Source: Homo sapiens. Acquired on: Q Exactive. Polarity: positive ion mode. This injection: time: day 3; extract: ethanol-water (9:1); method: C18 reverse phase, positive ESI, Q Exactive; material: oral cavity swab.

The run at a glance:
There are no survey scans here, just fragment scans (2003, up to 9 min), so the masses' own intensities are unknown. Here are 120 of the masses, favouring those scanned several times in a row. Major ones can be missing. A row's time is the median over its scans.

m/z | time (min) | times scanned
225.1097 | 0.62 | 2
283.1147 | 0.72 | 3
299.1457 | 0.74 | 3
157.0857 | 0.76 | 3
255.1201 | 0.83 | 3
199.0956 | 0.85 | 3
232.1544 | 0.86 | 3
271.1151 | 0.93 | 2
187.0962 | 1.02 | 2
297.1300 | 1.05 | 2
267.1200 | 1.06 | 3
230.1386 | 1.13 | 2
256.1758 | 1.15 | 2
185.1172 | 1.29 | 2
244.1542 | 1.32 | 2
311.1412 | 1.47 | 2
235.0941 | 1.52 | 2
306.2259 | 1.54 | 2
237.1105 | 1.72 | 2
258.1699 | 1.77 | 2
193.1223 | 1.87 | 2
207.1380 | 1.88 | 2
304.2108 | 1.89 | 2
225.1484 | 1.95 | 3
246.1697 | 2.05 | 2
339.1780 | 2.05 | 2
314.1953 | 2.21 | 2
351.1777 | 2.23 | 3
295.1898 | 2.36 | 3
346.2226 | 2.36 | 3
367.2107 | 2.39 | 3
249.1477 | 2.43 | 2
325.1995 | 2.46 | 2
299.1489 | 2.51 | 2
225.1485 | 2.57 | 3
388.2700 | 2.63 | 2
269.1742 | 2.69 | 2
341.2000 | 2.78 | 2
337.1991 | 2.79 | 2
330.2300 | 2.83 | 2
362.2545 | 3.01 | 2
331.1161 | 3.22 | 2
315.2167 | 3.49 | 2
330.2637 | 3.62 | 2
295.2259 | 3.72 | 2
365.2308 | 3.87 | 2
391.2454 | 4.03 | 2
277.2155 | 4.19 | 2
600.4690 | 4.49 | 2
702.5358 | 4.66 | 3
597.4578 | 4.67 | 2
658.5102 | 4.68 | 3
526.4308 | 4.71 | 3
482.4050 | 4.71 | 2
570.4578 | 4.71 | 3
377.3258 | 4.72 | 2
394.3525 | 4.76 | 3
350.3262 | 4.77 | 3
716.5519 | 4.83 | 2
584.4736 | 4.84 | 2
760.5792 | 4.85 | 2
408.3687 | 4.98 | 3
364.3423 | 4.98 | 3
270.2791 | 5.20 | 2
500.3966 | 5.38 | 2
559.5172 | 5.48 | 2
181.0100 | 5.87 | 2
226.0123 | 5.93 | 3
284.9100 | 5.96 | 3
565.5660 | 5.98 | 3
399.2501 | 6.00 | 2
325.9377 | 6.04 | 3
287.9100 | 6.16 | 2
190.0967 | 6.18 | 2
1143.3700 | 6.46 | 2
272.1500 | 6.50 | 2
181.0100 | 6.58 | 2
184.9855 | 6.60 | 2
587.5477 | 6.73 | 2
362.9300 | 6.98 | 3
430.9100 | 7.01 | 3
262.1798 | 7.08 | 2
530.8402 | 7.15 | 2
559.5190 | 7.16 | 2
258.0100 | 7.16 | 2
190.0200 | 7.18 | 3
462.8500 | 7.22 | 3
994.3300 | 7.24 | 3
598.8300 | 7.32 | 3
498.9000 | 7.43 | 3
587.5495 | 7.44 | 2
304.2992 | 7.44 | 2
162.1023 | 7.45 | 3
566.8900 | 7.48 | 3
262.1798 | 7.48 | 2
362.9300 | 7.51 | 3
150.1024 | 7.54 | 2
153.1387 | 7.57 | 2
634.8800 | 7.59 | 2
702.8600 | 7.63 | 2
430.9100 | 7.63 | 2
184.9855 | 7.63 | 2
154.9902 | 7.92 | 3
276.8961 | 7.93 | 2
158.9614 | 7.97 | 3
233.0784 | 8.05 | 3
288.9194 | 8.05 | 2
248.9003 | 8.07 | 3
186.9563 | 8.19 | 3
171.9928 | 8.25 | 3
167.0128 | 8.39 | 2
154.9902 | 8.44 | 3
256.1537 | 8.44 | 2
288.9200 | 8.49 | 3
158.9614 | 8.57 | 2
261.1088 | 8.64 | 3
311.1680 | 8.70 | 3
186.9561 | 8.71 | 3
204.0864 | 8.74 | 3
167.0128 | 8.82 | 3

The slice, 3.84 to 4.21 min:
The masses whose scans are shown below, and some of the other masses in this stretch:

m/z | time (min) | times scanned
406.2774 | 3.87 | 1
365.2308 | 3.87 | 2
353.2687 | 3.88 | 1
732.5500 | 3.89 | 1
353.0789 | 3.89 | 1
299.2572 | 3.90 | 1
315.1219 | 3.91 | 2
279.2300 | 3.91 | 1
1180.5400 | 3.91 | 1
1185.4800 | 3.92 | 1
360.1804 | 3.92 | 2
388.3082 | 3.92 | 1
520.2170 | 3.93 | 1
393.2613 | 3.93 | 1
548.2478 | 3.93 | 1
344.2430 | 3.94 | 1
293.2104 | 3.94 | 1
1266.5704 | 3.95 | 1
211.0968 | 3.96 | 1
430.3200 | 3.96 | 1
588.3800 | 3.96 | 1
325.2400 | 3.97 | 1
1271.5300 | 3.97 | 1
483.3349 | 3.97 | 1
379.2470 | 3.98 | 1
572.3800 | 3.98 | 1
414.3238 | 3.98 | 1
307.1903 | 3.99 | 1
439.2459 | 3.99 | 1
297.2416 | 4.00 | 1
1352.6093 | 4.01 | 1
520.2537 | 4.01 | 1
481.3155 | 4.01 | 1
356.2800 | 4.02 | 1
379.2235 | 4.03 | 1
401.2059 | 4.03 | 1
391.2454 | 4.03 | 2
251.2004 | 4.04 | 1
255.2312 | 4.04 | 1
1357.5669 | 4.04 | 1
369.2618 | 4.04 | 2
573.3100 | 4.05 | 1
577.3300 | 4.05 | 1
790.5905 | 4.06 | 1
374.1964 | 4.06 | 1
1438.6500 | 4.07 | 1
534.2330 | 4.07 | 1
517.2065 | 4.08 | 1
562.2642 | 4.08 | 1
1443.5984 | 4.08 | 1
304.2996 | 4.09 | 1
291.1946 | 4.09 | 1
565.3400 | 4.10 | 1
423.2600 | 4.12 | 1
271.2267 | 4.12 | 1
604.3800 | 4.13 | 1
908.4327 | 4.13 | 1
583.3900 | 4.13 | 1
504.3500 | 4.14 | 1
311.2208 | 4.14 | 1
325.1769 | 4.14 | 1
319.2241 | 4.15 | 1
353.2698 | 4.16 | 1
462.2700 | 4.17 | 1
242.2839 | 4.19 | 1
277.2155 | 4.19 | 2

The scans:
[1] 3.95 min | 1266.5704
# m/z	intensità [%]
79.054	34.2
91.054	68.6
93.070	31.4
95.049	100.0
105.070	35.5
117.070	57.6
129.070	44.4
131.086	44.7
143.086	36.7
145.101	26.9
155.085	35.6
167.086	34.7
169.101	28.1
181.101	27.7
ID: By mass alone: 169.101 C13H13+, 155.085 C12H11+, 145.101 C11H13+, 143.086 C11H11+, 131.086 C10H11+, 129.070 C10H9+, 117.070 C9H9+, 105.070 C8H9+, 93.070 C7H9+, 91.054 C7H7+, 79.054 C6H7+.

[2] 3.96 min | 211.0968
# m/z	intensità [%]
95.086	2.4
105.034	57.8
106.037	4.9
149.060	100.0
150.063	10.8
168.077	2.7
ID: Tentatively 2-(2-Hydroxyethoxy)ethyl benzoate, O=C(OCCOCCO)c1ccccc1 or a related isomer (C11H14O4, [M+H]+).
Peak assignments:
149.060: C9H9O2+ (loss of C2H6O2)
105.034: C7H5O+
Ranked candidates for C11H14O4 [M+H]+:
44% 2-(2-Hydroxyethoxy)ethyl benzoate, O=C(OCCOCCO)c1ccccc1
56% none of these

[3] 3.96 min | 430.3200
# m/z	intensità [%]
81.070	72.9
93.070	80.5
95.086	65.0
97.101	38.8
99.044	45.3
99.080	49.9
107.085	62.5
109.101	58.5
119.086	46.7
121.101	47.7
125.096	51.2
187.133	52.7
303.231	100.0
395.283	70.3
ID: Neutral losses: H2O + NH3 to 395.283. By mass alone: 121.101 C9H13+, 119.086 C9H11+, 109.101 C8H13+, 107.085 C8H11+, 97.101 C7H13+, 95.086 C7H11+, 93.070 C7H9+, 81.070 C6H9+.

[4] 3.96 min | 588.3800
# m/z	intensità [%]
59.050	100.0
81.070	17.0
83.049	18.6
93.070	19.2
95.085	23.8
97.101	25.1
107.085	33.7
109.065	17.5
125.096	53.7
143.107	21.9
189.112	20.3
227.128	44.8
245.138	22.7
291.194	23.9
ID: By mass alone: 107.085 C8H11+, 97.101 C7H13+, 95.085 C7H11+, 93.070 C7H9+, 83.049 C5H7O+, 81.070 C6H9+, 59.050 C3H7O+. Formula candidates: C34H55NO5P+, score 0.14.

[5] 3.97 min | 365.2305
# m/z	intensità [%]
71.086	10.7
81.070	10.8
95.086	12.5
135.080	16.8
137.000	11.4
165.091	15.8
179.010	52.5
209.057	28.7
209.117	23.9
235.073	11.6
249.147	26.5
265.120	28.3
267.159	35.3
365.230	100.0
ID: By mass alone: 95.086 C7H11+, 81.070 C6H9+, 71.086 C5H11+.

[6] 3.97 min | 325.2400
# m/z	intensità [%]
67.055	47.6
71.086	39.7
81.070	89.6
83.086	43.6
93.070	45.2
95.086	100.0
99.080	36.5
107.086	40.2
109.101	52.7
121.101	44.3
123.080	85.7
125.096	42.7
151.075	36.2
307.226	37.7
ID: Tentative composition C19H33O4+.
Peak assignments:
307.226: C19H31O3+ (loss of H2O)
151.075: C9H11O2+
125.096: C8H13O+
123.080: C8H11O+
121.101: C9H13+
109.101: C8H13+
107.086: C8H11+
99.080: C6H11O+
95.086: C7H11+
93.070: C7H9+
83.086: C6H11+
81.070: C6H9+
71.086: C5H11+
67.055: C5H7+

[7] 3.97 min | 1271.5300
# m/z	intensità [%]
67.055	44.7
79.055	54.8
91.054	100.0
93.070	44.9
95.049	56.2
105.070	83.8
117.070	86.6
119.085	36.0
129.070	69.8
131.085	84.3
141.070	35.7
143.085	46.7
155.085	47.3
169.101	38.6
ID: By mass alone: 169.101 C13H13+, 155.085 C12H11+, 143.085 C11H11+, 141.070 C11H9+, 131.085 C10H11+, 129.070 C10H9+, 119.085 C9H11+, 117.070 C9H9+, 105.070 C8H9+, 93.070 C7H9+, 91.054 C7H7+, 79.055 C6H7+, 67.055 C5H7+.

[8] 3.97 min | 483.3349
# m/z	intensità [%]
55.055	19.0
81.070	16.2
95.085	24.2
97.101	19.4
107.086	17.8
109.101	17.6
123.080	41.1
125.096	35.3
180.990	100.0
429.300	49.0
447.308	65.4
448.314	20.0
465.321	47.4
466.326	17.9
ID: Tentative composition C27H47O7+. A better scan would help confirm this.
Peak assignments:
465.321: C27H45O6+ (loss of H2O)
447.308: C27H43O5+ (loss of 2 H2O)
429.300: C27H41O4+ (loss of 3 H2O)
125.096: C8H13O+
123.080: C8H11O+
109.101: C8H13+
107.086: C8H11+
97.101: C7H13+
95.085: C7H11+
81.070: C6H9+
55.055: C4H7+

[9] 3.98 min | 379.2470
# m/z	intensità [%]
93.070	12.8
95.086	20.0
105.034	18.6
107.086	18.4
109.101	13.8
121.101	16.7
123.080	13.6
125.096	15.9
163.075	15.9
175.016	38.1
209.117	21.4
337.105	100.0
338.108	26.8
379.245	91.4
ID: Tentative composition C22H35O5+. A better scan would help confirm this.
Peak assignments:
379.245: precursor
209.117: C12H17O3+
163.075: C10H11O2+
125.096: C8H13O+
123.080: C8H11O+
121.101: C9H13+
109.101: C8H13+
107.086: C8H11+
105.034: C7H5O+
95.086: C7H11+
93.070: C7H9+

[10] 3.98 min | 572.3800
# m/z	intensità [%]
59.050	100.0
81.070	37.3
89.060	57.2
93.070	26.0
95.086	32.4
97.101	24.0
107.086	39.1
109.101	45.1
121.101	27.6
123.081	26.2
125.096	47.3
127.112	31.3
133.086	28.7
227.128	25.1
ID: C30H54NO9+; most likely C30H50O9 as [M+NH4]+. No structure assigned. Another ion of the same compound would help confirm this.
Peak assignments:
227.128: C12H19O4+
133.086: C6H13O3+
127.112: C8H15O+
125.096: C8H13O+
123.081: C8H11O+
121.101: C9H13+
109.101: C8H13+
107.086: C8H11+
97.101: C7H13+
95.086: C7H11+
93.070: C7H9+
89.060: C4H9O2+
81.070: C6H9+
59.050: C3H7O+

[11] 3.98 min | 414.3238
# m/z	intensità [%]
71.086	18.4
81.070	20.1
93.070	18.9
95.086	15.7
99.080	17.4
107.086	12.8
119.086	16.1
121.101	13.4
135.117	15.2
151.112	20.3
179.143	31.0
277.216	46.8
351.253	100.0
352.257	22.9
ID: C23H44NO5+; most likely C23H40O5 as [M+NH4]+. No structure assigned.
Peak assignments:
351.253: C21H35O4+
179.143: C12H19O+
151.112: C10H15O+
135.117: C10H15+
121.101: C9H13+
119.086: C9H11+
107.086: C8H11+
99.080: C6H11O+
95.086: C7H11+
93.070: C7H9+
81.070: C6H9+
71.086: C5H11+

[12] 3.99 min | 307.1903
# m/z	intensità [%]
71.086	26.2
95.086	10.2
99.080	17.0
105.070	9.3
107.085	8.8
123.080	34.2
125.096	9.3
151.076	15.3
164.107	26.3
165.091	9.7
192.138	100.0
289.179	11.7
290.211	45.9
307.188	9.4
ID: Composition C18H27O4+; not identified further. A better scan would help confirm this. Some main peaks are unassigned, so the spectrum may be mixed.

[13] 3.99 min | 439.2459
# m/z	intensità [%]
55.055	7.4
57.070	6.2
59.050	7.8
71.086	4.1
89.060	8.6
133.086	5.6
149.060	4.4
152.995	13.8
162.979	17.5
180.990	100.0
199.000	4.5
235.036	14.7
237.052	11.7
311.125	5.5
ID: C20H40O8P+; most likely C20H39O8P as [M+H]+. No structure assigned.
Peak assignments:
311.125: C12H24O7P+
237.052: C8H14O6P+
235.036: C8H12O6P+
199.000: C4H8O7P+
180.990: C4H6O6P+
162.979: C4H4O5P+
152.995: C3H6O5P+
149.060: C9H9O2+
133.086: C6H13O3+
89.060: C4H9O2+
71.086: C5H11+
59.050: C3H7O+
57.070: C4H9+
55.055: C4H7+
Ranked candidates for C20H39O8P [M+H]+:
12% CCCCOC(=O)C(CC(=O)OCCCCO)P(=O)(OCCCC)OCCCC (in silico)
3% CCCCOC(=O)C(CC(=O)OCC(O)CC)P(=O)(OCCCC)OCCCC (in silico)
85% none of these

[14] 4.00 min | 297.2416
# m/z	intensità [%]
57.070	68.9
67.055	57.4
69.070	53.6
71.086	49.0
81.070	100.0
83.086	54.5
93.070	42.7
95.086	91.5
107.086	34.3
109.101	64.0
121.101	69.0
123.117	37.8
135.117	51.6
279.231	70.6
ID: Tentatively the lipid FA 18:1;O2 (C18H34O4, [M+H-H2O]+).
Peak assignments:
279.231: C18H31O2+ (loss of H2O)
135.117: C10H15+
123.117: C9H15+
121.101: C9H13+
109.101: C8H13+
107.086: C8H11+
95.086: C7H11+
93.070: C7H9+
83.086: C6H11+
81.070: C6H9+
71.086: C5H11+
69.070: C5H9+
67.055: C5H7+
57.070: C4H9+

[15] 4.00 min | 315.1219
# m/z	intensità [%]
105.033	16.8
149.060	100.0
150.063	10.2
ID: [M+H]+ of C18H18O5, probably Diethylene glycol dibenzoate, O=C(OCCOCCOC(=O)c1ccccc1)c1ccccc1.
Peak assignments:
149.060: C9H9O2+ (*CCOC(=O)c1ccccc1)
105.033: C7H5O+ benzoyl
Ranked candidates for C18H18O5 [M+H]+:
84% Diethylene glycol dibenzoate, O=C(OCCOCCOC(=O)c1ccccc1)c1ccccc1
16% none of these

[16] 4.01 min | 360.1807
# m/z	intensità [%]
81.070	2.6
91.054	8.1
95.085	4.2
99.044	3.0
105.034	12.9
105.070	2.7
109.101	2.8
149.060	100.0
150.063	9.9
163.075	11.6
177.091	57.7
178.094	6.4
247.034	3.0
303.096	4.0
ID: C20H26NO5+; most likely C20H22O5 as [M+NH4]+. No structure assigned.
Peak assignments:
177.091: C11H13O2+
163.075: C10H11O2+
149.060: C9H9O2+
105.034: C7H5O+
95.085: C7H11+
91.054: C7H7+
Ranked candidates for C20H22O5 [M+NH4]+:
5% Di(propylene glycol) dibenzoate, CC(COCC(C)OC(=O)c1ccccc1)OC(=O)c1ccccc1
5% O=C(CCc1ccccc1)OCCOCCOC(=O)c1ccccc1 (in silico)
90% none of these

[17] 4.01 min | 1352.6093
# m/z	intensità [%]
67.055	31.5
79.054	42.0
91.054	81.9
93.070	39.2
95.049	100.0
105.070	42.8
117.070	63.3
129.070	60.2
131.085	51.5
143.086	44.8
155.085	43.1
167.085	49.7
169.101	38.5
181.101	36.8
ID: By mass alone: 169.101 C13H13+, 155.085 C12H11+, 143.086 C11H11+, 131.085 C10H11+, 129.070 C10H9+, 117.070 C9H9+, 105.070 C8H9+, 93.070 C7H9+, 91.054 C7H7+, 79.054 C6H7+, 67.055 C5H7+.

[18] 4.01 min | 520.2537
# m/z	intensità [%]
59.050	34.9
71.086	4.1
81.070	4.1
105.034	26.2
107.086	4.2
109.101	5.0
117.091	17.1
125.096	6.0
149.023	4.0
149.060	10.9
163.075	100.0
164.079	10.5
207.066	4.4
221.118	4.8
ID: C27H38NO9+; most likely C27H34O9 as [M+NH4]+. No structure assigned. A better scan would help confirm this.
Peak assignments:
221.118: C13H17O3+
207.066: C11H11O4+
163.075: C10H11O2+
149.060: C9H9O2+
149.023: C8H5O3+
125.096: C8H13O+
117.091: C6H13O2+
109.101: C8H13+
107.086: C8H11+
105.034: C7H5O+
81.070: C6H9+
71.086: C5H11+
59.050: C3H7O+

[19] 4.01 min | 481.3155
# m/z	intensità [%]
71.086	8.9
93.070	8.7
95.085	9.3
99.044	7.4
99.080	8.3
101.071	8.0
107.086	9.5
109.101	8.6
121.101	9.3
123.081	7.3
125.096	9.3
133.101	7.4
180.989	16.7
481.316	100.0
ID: Tentative composition C27H45O7+. A better scan would help confirm this.
Peak assignments:
481.316: precursor
133.101: C10H13+
125.096: C8H13O+
123.081: C8H11O+
121.101: C9H13+
109.101: C8H13+
107.086: C8H11+
99.080: C6H11O+
99.044: C5H7O2+
95.085: C7H11+
93.070: C7H9+
71.086: C5H11+

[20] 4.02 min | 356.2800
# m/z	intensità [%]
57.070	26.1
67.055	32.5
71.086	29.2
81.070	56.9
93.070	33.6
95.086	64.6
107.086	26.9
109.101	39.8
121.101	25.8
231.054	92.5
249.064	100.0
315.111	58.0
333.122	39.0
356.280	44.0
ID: Composition C20H38NO4+; not identified further.
Peak assignments:
356.280: precursor
121.101: C9H13+
109.101: C8H13+
107.086: C8H11+
95.086: C7H11+
93.070: C7H9+
81.070: C6H9+
71.086: C5H11+
67.055: C5H7+
57.070: C4H9+

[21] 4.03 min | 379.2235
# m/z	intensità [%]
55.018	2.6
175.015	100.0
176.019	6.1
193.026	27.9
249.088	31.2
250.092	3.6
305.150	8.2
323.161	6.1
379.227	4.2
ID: Formula candidates: C18H36O6P+, score 0.45.

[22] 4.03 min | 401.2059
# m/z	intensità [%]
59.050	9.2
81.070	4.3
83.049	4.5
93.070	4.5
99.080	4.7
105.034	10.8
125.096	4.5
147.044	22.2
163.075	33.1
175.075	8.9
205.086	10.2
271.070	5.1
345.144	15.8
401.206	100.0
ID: Neutral losses: C4H8 to 345.144. By mass alone: 93.070 C7H9+, 81.070 C6H9+, 59.050 C3H7O+. Formula candidates: C22H29N2O5+, score 0.16.

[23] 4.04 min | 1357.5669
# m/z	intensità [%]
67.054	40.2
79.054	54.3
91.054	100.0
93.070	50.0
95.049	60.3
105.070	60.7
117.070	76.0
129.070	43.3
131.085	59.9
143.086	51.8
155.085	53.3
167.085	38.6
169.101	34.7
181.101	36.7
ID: By mass alone: 169.101 C13H13+, 155.085 C12H11+, 143.086 C11H11+, 131.085 C10H11+, 129.070 C10H9+, 117.070 C9H9+, 105.070 C8H9+, 93.070 C7H9+, 91.054 C7H7+, 79.054 C6H7+, 67.054 C5H7+.

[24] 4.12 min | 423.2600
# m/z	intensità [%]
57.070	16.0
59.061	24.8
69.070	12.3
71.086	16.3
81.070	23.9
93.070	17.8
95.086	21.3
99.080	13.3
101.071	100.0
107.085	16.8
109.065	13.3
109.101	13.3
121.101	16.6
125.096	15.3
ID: Tentative composition C21H35N4O5+. The call may need more than this one scan.
Peak assignments:
125.096: C8H13O+
121.101: C9H13+
109.101: C8H13+
109.065: C7H9O+
107.085: C8H11+
101.071: C4H9N2O+
99.080: C6H11O+
95.086: C7H11+
93.070: C7H9+
81.070: C6H9+
71.086: C5H11+
69.070: C5H9+
59.061: C2H7N2+
57.070: C4H9+

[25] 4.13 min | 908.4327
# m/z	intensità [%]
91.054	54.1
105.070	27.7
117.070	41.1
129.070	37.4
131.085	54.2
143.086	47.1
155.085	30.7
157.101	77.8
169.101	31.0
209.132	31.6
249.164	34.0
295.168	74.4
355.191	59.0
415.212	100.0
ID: By mass alone: 169.101 C13H13+, 157.101 C12H13+, 155.085 C12H11+, 143.086 C11H11+, 131.085 C10H11+, 129.070 C10H9+, 117.070 C9H9+, 105.070 C8H9+, 91.054 C7H7+.

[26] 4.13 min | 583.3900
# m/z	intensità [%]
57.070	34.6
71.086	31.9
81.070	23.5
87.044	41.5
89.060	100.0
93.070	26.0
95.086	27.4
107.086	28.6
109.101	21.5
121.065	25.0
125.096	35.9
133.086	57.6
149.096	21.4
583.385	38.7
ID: By mass alone: 109.101 C8H13+, 107.086 C8H11+, 95.086 C7H11+, 93.070 C7H9+, 89.060 C4H9O2+, 87.044 C4H7O2+, 81.070 C6H9+, 71.086 C5H11+, 57.070 C4H9+.

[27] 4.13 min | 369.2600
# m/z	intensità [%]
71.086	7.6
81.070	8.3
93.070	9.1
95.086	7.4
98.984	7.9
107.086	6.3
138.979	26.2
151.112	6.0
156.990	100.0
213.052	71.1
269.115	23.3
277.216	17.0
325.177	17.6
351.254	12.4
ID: By mass alone: 107.086 C8H11+, 95.086 C7H11+, 93.070 C7H9+, 81.070 C6H9+, 71.086 C5H11+.

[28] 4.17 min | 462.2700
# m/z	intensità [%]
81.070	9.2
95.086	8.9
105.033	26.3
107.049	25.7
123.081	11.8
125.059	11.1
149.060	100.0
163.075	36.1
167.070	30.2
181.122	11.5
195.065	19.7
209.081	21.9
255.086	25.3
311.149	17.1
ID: By mass alone: 95.086 C7H11+, 81.070 C6H9+.

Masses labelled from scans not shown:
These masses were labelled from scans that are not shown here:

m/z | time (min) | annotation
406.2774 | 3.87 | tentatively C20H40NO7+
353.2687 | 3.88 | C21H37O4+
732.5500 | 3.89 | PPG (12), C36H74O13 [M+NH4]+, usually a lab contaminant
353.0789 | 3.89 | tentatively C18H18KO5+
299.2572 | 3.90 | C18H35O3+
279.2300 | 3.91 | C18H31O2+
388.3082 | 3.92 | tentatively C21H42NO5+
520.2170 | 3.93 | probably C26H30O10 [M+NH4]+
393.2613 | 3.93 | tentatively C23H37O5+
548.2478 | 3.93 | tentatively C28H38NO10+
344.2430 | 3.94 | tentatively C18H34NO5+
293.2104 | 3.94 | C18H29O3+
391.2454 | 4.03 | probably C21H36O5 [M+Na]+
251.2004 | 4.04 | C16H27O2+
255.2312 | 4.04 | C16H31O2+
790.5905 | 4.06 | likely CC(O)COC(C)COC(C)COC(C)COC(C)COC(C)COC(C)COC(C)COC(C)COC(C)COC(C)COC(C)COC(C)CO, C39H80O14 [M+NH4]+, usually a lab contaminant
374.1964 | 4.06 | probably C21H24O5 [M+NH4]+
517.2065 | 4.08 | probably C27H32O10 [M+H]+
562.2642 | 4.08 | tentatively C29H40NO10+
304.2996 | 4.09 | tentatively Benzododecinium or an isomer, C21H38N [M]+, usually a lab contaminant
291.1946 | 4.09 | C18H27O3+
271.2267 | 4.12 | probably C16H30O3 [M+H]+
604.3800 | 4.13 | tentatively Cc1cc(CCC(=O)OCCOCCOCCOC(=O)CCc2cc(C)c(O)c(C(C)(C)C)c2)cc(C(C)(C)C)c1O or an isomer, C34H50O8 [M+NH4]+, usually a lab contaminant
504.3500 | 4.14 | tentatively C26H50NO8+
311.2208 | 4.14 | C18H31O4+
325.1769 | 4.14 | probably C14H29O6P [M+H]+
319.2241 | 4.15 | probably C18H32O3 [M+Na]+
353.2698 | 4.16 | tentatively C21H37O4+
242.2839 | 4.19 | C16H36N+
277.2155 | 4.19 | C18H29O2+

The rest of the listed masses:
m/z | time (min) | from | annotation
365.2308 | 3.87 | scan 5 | unlabelled
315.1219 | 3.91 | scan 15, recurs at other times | likely Diethylene glycol dibenzoate, C18H18O5 [M+H]+, usually a lab contaminant (perhaps background, or a peak's tail)
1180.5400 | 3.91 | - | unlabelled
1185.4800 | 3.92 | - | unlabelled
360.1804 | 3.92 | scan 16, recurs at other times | probably C20H22O5 [M+NH4]+ (perhaps background, or a peak's tail)
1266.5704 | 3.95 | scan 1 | unlabelled
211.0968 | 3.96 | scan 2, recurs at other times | tentatively 2-(2-Hydroxyethoxy)ethyl benzoate or an isomer, C11H14O4 [M+H]+, usually a lab contaminant (perhaps background, or a peak's tail)
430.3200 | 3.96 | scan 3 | unlabelled
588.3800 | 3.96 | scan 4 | unlabelled
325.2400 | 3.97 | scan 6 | tentatively C19H33O4+
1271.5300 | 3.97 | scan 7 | unlabelled
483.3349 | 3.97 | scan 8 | tentatively C27H47O7+
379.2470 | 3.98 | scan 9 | tentatively C22H35O5+
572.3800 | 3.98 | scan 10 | probably C30H50O9 [M+NH4]+
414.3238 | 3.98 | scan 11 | probably C23H40O5 [M+NH4]+
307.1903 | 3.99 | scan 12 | probably C18H27O4+ (the spectrum may be mixed)
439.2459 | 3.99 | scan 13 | probably C20H39O8P [M+H]+
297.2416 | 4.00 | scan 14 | tentatively FA 18:1;O2, C18H34O4 [M+H-H2O]+
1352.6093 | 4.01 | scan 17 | unlabelled
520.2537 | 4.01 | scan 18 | probably C27H34O9 [M+NH4]+
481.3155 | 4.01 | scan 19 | tentatively C27H45O7+
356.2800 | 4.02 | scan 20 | C20H38NO4+
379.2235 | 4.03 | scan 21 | unlabelled
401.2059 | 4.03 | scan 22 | unlabelled
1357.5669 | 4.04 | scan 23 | unlabelled
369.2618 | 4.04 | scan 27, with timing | probably [M+H]+ of the molecule that gives 391.2454 (C21H36O5)
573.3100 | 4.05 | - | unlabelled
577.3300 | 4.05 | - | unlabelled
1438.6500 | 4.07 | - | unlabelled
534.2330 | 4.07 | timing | probably [M+NH4]+ of the molecule that gives 517.2065 (C27H32O10)
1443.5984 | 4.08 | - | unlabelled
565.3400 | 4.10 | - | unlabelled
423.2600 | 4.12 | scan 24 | tentatively C21H35N4O5+
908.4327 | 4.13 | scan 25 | unlabelled
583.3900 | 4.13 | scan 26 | unlabelled
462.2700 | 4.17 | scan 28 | unlabelled

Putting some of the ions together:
- At 4.03 min, 2 masses probably come from one molecule, C21H36O5: 391.2454 [M+Na]+ and 369.2618 [M+H]+.
- At 4.08 min, 2 masses probably come from one molecule, C27H32O10: 517.2065 [M+H]+ and 534.2330 [M+NH4]+.